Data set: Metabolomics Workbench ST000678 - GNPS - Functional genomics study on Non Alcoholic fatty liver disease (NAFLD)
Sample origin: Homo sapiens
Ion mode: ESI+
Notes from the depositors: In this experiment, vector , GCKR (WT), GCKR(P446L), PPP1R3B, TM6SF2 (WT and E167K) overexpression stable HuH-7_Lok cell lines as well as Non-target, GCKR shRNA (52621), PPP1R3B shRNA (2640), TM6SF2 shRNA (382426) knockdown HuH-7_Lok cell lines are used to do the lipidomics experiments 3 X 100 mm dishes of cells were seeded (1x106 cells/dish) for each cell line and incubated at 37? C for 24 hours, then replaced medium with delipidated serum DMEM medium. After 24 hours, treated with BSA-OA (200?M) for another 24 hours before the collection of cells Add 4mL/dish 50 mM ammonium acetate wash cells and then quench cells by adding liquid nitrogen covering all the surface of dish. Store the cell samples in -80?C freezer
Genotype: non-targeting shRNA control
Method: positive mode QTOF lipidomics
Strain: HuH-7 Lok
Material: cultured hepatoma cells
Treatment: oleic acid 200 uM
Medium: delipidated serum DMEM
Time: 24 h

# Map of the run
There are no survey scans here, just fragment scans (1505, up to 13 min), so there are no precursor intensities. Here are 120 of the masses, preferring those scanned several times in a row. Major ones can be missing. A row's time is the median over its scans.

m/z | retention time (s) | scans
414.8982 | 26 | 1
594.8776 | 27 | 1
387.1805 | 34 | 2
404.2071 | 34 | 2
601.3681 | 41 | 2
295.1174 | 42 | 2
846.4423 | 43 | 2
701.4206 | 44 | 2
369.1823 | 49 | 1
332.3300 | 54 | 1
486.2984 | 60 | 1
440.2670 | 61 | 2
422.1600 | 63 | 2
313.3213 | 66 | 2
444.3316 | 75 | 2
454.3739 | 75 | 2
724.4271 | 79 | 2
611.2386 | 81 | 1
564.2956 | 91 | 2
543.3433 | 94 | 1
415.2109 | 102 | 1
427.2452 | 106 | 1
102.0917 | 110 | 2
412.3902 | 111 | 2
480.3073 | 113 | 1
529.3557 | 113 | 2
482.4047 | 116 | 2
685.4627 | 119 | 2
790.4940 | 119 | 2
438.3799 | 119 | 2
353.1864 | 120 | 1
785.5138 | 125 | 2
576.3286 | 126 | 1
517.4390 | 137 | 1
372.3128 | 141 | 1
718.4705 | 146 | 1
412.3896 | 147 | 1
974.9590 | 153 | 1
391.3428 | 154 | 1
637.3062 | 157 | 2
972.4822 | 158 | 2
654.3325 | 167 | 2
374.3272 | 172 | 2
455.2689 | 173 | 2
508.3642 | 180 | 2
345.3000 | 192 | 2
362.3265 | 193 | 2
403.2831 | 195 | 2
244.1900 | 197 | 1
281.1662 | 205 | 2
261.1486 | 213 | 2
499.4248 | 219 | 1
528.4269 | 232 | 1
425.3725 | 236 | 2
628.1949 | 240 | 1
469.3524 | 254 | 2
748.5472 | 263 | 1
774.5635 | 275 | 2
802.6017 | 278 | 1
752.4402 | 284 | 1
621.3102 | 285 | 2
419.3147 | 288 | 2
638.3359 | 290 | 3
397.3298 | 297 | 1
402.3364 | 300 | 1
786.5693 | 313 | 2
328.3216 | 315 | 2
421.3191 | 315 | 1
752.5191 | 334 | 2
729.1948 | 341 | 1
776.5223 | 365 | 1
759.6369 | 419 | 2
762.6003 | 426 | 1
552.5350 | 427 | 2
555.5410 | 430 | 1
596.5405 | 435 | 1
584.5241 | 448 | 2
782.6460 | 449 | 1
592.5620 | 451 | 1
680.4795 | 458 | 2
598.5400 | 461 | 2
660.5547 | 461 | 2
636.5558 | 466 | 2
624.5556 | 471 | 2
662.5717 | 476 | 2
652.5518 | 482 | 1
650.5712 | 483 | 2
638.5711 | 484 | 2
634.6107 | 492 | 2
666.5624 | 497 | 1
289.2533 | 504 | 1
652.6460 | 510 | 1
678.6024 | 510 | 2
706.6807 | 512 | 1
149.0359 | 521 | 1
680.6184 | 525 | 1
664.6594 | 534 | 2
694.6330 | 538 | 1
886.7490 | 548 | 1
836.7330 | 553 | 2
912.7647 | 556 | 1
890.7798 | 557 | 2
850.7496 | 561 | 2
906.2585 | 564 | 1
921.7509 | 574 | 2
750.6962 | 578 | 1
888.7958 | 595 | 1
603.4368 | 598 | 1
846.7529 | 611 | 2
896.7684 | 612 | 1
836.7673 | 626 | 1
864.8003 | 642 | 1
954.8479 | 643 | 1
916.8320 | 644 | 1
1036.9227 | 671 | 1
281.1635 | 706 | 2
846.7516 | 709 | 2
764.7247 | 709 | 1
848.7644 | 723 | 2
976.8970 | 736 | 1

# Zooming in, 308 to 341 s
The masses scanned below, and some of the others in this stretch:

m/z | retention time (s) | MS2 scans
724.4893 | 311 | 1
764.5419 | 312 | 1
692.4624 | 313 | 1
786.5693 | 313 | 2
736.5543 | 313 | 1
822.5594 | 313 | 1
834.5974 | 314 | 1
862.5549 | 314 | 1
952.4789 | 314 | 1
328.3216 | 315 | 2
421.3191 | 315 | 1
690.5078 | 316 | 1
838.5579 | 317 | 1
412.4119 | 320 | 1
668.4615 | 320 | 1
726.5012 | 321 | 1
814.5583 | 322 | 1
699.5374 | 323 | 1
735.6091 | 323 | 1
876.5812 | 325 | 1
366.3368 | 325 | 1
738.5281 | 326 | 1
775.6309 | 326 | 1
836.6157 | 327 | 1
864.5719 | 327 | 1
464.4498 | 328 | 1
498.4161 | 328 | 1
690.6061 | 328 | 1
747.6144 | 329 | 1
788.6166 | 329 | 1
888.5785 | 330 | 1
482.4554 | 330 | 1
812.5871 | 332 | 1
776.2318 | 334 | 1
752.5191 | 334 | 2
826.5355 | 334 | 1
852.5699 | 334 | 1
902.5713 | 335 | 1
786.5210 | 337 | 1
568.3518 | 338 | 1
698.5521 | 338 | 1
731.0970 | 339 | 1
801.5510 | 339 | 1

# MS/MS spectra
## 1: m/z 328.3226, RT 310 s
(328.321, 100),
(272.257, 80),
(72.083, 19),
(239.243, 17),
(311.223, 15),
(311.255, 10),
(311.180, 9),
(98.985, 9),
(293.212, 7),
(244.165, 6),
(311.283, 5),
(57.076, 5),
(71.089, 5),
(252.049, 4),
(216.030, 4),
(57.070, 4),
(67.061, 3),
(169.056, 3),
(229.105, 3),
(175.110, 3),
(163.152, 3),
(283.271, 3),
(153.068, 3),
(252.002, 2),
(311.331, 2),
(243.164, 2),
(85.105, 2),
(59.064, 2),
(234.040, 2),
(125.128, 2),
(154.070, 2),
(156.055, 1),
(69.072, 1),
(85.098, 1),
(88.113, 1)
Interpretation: C20H42NO2+; most likely C20H41NO2 as [M+H]+. No structure assigned. This scan alone may not settle the call. (p = 0.73)

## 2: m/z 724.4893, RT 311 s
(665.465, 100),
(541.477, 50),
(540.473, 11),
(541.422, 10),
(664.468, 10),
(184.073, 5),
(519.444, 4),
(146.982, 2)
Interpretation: Best ion formula, uncertain: C38H72NNaO8P+.

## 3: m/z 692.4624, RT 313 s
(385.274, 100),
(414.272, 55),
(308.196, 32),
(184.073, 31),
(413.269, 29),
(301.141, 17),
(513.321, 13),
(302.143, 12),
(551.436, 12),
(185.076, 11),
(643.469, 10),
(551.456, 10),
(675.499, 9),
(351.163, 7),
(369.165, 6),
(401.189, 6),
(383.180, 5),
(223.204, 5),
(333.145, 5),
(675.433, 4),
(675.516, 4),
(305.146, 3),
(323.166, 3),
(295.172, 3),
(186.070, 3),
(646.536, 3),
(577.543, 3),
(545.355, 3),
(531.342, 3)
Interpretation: Ion formula C39H67NO7P+; adduct and structure open. (p = 0.90) Likely class: Glycerophospholipids. This scan alone may not settle the call.

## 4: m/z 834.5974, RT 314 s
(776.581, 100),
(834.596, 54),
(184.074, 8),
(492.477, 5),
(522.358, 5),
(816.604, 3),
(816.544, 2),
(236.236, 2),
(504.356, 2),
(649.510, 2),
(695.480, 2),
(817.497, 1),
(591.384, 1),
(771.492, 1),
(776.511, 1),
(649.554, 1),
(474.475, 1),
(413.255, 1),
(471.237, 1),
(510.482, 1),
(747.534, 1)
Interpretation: Peaks explained: 522.358 C26H53NO7P+, 492.477 C32H62NO2+, 184.074 C5H15NO4P+. Ion formula C48H85NO8P+; adduct and structure open. Much of the strong signal is not assigned to this ion.

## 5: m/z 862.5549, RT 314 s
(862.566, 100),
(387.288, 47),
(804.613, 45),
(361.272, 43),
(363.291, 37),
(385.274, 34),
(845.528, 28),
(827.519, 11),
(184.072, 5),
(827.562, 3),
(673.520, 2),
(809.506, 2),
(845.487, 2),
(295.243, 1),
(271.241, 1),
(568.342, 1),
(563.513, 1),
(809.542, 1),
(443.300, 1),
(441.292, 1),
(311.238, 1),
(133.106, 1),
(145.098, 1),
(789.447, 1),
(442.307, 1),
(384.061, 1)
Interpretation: Fragments: 845.528 C48H78O10P+, 827.519 C48H76O9P+, 387.288 C25H39O3+, 363.291 C23H39O3+, 361.272 C23H37O3+, 184.072 C5H15NO4P+. Best ion formula, uncertain: C48H81NO10P+.

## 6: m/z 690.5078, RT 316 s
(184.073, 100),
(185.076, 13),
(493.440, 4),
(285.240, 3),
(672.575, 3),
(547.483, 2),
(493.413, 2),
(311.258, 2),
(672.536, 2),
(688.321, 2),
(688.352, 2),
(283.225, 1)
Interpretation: Fragments are those of a phosphatidylcholine. Mass fits PC 29:1, C37H72NO8P, as [M+H]+. Only the total of carbons and double bonds is known.

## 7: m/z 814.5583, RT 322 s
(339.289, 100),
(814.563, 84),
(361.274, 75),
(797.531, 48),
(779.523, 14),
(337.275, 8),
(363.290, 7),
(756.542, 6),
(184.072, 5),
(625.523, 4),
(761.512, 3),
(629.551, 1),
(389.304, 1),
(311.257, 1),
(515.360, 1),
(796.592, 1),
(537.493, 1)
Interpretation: C44H81NO10P+; most likely C44H77O10P as [M+NH4]+. No structure assigned. (p = 0.99) Likely class: Glycerophospholipids.

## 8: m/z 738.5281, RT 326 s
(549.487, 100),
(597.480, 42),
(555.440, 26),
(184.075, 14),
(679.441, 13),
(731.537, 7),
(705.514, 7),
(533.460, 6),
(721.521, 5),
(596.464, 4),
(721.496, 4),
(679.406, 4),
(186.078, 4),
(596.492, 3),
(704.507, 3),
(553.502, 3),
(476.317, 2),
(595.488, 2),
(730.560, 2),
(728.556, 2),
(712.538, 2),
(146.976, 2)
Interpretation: Fragments: 596.464 C31H67NO7P+, 549.487 C35H65O4+. Fragments are those of a phosphatidylglycerol (or its isomer BMP). Mass fits PG 32:1, C38H73O10P, as [M+NH4]+.

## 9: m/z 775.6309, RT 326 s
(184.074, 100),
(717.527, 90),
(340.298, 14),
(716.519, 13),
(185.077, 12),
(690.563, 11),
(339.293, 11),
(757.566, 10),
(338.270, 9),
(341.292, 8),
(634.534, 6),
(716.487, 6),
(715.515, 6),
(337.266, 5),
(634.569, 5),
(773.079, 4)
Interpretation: Best ion formula, uncertain: C43H88N2O7P+. (p = 0.79)

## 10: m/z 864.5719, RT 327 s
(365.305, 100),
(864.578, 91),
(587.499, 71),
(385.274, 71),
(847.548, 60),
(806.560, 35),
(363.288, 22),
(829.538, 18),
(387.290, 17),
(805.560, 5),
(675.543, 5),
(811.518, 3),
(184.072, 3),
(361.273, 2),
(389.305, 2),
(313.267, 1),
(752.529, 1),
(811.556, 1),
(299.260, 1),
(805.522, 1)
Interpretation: Best ion formula, uncertain: C48H83NO10P+.

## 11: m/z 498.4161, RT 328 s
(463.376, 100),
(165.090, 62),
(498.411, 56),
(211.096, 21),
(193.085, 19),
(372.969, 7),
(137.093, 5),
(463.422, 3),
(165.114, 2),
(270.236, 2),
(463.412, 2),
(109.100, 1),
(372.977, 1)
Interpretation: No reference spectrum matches. Ranked ion formulas (unconfirmed): C29H56NO5+, score 0.49.

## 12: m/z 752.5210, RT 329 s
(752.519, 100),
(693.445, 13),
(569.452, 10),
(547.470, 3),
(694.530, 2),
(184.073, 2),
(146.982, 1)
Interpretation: C40H76NNaO8P+; most likely C40H76NO8P as [M+Na]+. No structure assigned. (p = 0.98) Likely class: Glycerophospholipids.

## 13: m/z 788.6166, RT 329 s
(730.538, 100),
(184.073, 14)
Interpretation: Assigned product ions: 730.538 C40H77NO8P+, 184.073 C5H15NO4P+. A weak lead: PC 36:1, C44H86NO8P, [M+H]+. (p = 0.68)

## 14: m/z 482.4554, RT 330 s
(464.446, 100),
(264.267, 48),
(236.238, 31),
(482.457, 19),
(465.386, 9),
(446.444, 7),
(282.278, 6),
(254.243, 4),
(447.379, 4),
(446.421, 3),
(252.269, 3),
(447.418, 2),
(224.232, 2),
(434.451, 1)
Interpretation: Level 3: Cer 30:1;O2 | C30H59NO3 | [M+H]+.

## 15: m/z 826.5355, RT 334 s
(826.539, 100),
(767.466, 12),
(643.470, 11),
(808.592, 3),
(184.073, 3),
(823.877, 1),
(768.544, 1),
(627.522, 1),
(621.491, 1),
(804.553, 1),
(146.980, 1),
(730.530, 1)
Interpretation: C46H78NNaO8P+; most likely C46H78NO8P as [M+Na]+. No structure assigned. (p = 0.98) Likely class: Glycerophospholipids.

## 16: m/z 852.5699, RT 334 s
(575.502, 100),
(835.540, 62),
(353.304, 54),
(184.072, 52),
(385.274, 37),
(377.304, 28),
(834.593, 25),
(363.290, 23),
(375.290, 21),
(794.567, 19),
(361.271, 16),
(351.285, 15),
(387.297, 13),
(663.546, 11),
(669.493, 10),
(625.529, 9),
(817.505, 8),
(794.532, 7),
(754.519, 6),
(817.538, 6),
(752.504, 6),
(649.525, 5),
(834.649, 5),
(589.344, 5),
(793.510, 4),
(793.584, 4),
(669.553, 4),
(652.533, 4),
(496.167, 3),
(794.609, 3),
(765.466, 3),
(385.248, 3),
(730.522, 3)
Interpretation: Fragment formulas: 575.502 C37H67O4+, 377.304 C24H41O3+, 375.290 C24H39O3+, 363.290 C23H39O3+, 353.304 C22H41O3+, 184.072 C5H15NO4P+. Ion formula C47H83NO10P+; adduct and structure open. (p = 0.93) Likely class: Glycerophospholipids.

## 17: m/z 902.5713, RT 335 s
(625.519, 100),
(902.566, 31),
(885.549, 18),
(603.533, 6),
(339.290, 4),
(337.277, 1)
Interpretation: Fragments are those of a phosphatidylinositol. Mass fits PI 38:5, C47H81O13P, as [M+NH4]+.

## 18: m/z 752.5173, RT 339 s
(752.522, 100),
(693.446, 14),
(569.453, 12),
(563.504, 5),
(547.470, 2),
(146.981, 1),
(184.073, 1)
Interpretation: Fragments: 693.446 C37H67NaO8P+, 146.981 C2H5NaO4P+. C40H76NNaO8P+; most likely C40H76NO8P as [M+Na]+. No structure assigned. (p = 0.97) Likely class: Glycerophospholipids.

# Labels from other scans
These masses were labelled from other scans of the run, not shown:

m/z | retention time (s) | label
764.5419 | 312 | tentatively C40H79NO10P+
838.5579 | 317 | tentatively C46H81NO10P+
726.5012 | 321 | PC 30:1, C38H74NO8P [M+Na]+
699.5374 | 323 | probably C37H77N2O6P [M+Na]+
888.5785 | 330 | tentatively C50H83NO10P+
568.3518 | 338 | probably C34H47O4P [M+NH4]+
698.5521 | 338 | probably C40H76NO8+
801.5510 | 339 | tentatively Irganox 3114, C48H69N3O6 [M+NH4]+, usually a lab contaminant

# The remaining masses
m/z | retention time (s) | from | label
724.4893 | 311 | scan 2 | tentatively C38H72NNaO8P+
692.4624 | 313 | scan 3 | probably C39H67NO7P+
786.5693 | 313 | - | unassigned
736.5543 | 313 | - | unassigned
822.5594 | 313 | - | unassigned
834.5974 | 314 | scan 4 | probably C48H85NO8P+ (the spectrum may be mixed)
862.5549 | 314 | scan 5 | tentatively C48H81NO10P+
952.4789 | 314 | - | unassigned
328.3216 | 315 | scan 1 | probably C20H41NO2 [M+H]+
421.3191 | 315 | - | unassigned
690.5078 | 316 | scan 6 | PC 29:1, C37H72NO8P [M+H]+
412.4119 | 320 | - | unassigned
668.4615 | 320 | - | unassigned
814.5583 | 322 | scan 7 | probably C44H77O10P [M+NH4]+
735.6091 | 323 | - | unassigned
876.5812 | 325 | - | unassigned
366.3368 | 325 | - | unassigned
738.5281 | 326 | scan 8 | PG 32:1 or its isomer BMP, C38H73O10P [M+NH4]+
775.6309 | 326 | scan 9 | tentatively C43H88N2O7P+
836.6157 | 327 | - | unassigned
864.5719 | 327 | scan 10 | tentatively C48H83NO10P+
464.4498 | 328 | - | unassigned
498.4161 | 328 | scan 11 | unassigned
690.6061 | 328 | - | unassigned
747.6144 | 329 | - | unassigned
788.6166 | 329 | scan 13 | tentatively PC 36:1, C44H86NO8P [M+H]+
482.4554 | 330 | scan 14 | Cer 30:1;O2, C30H59NO3 [M+H]+
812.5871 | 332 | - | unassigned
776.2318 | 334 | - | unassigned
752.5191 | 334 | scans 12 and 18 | probably C40H76NO8P [M+Na]+
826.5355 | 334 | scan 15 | probably C46H78NO8P [M+Na]+
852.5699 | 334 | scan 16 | C47H83NO10P+
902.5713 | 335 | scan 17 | PI 38:5, C47H81O13P [M+NH4]+
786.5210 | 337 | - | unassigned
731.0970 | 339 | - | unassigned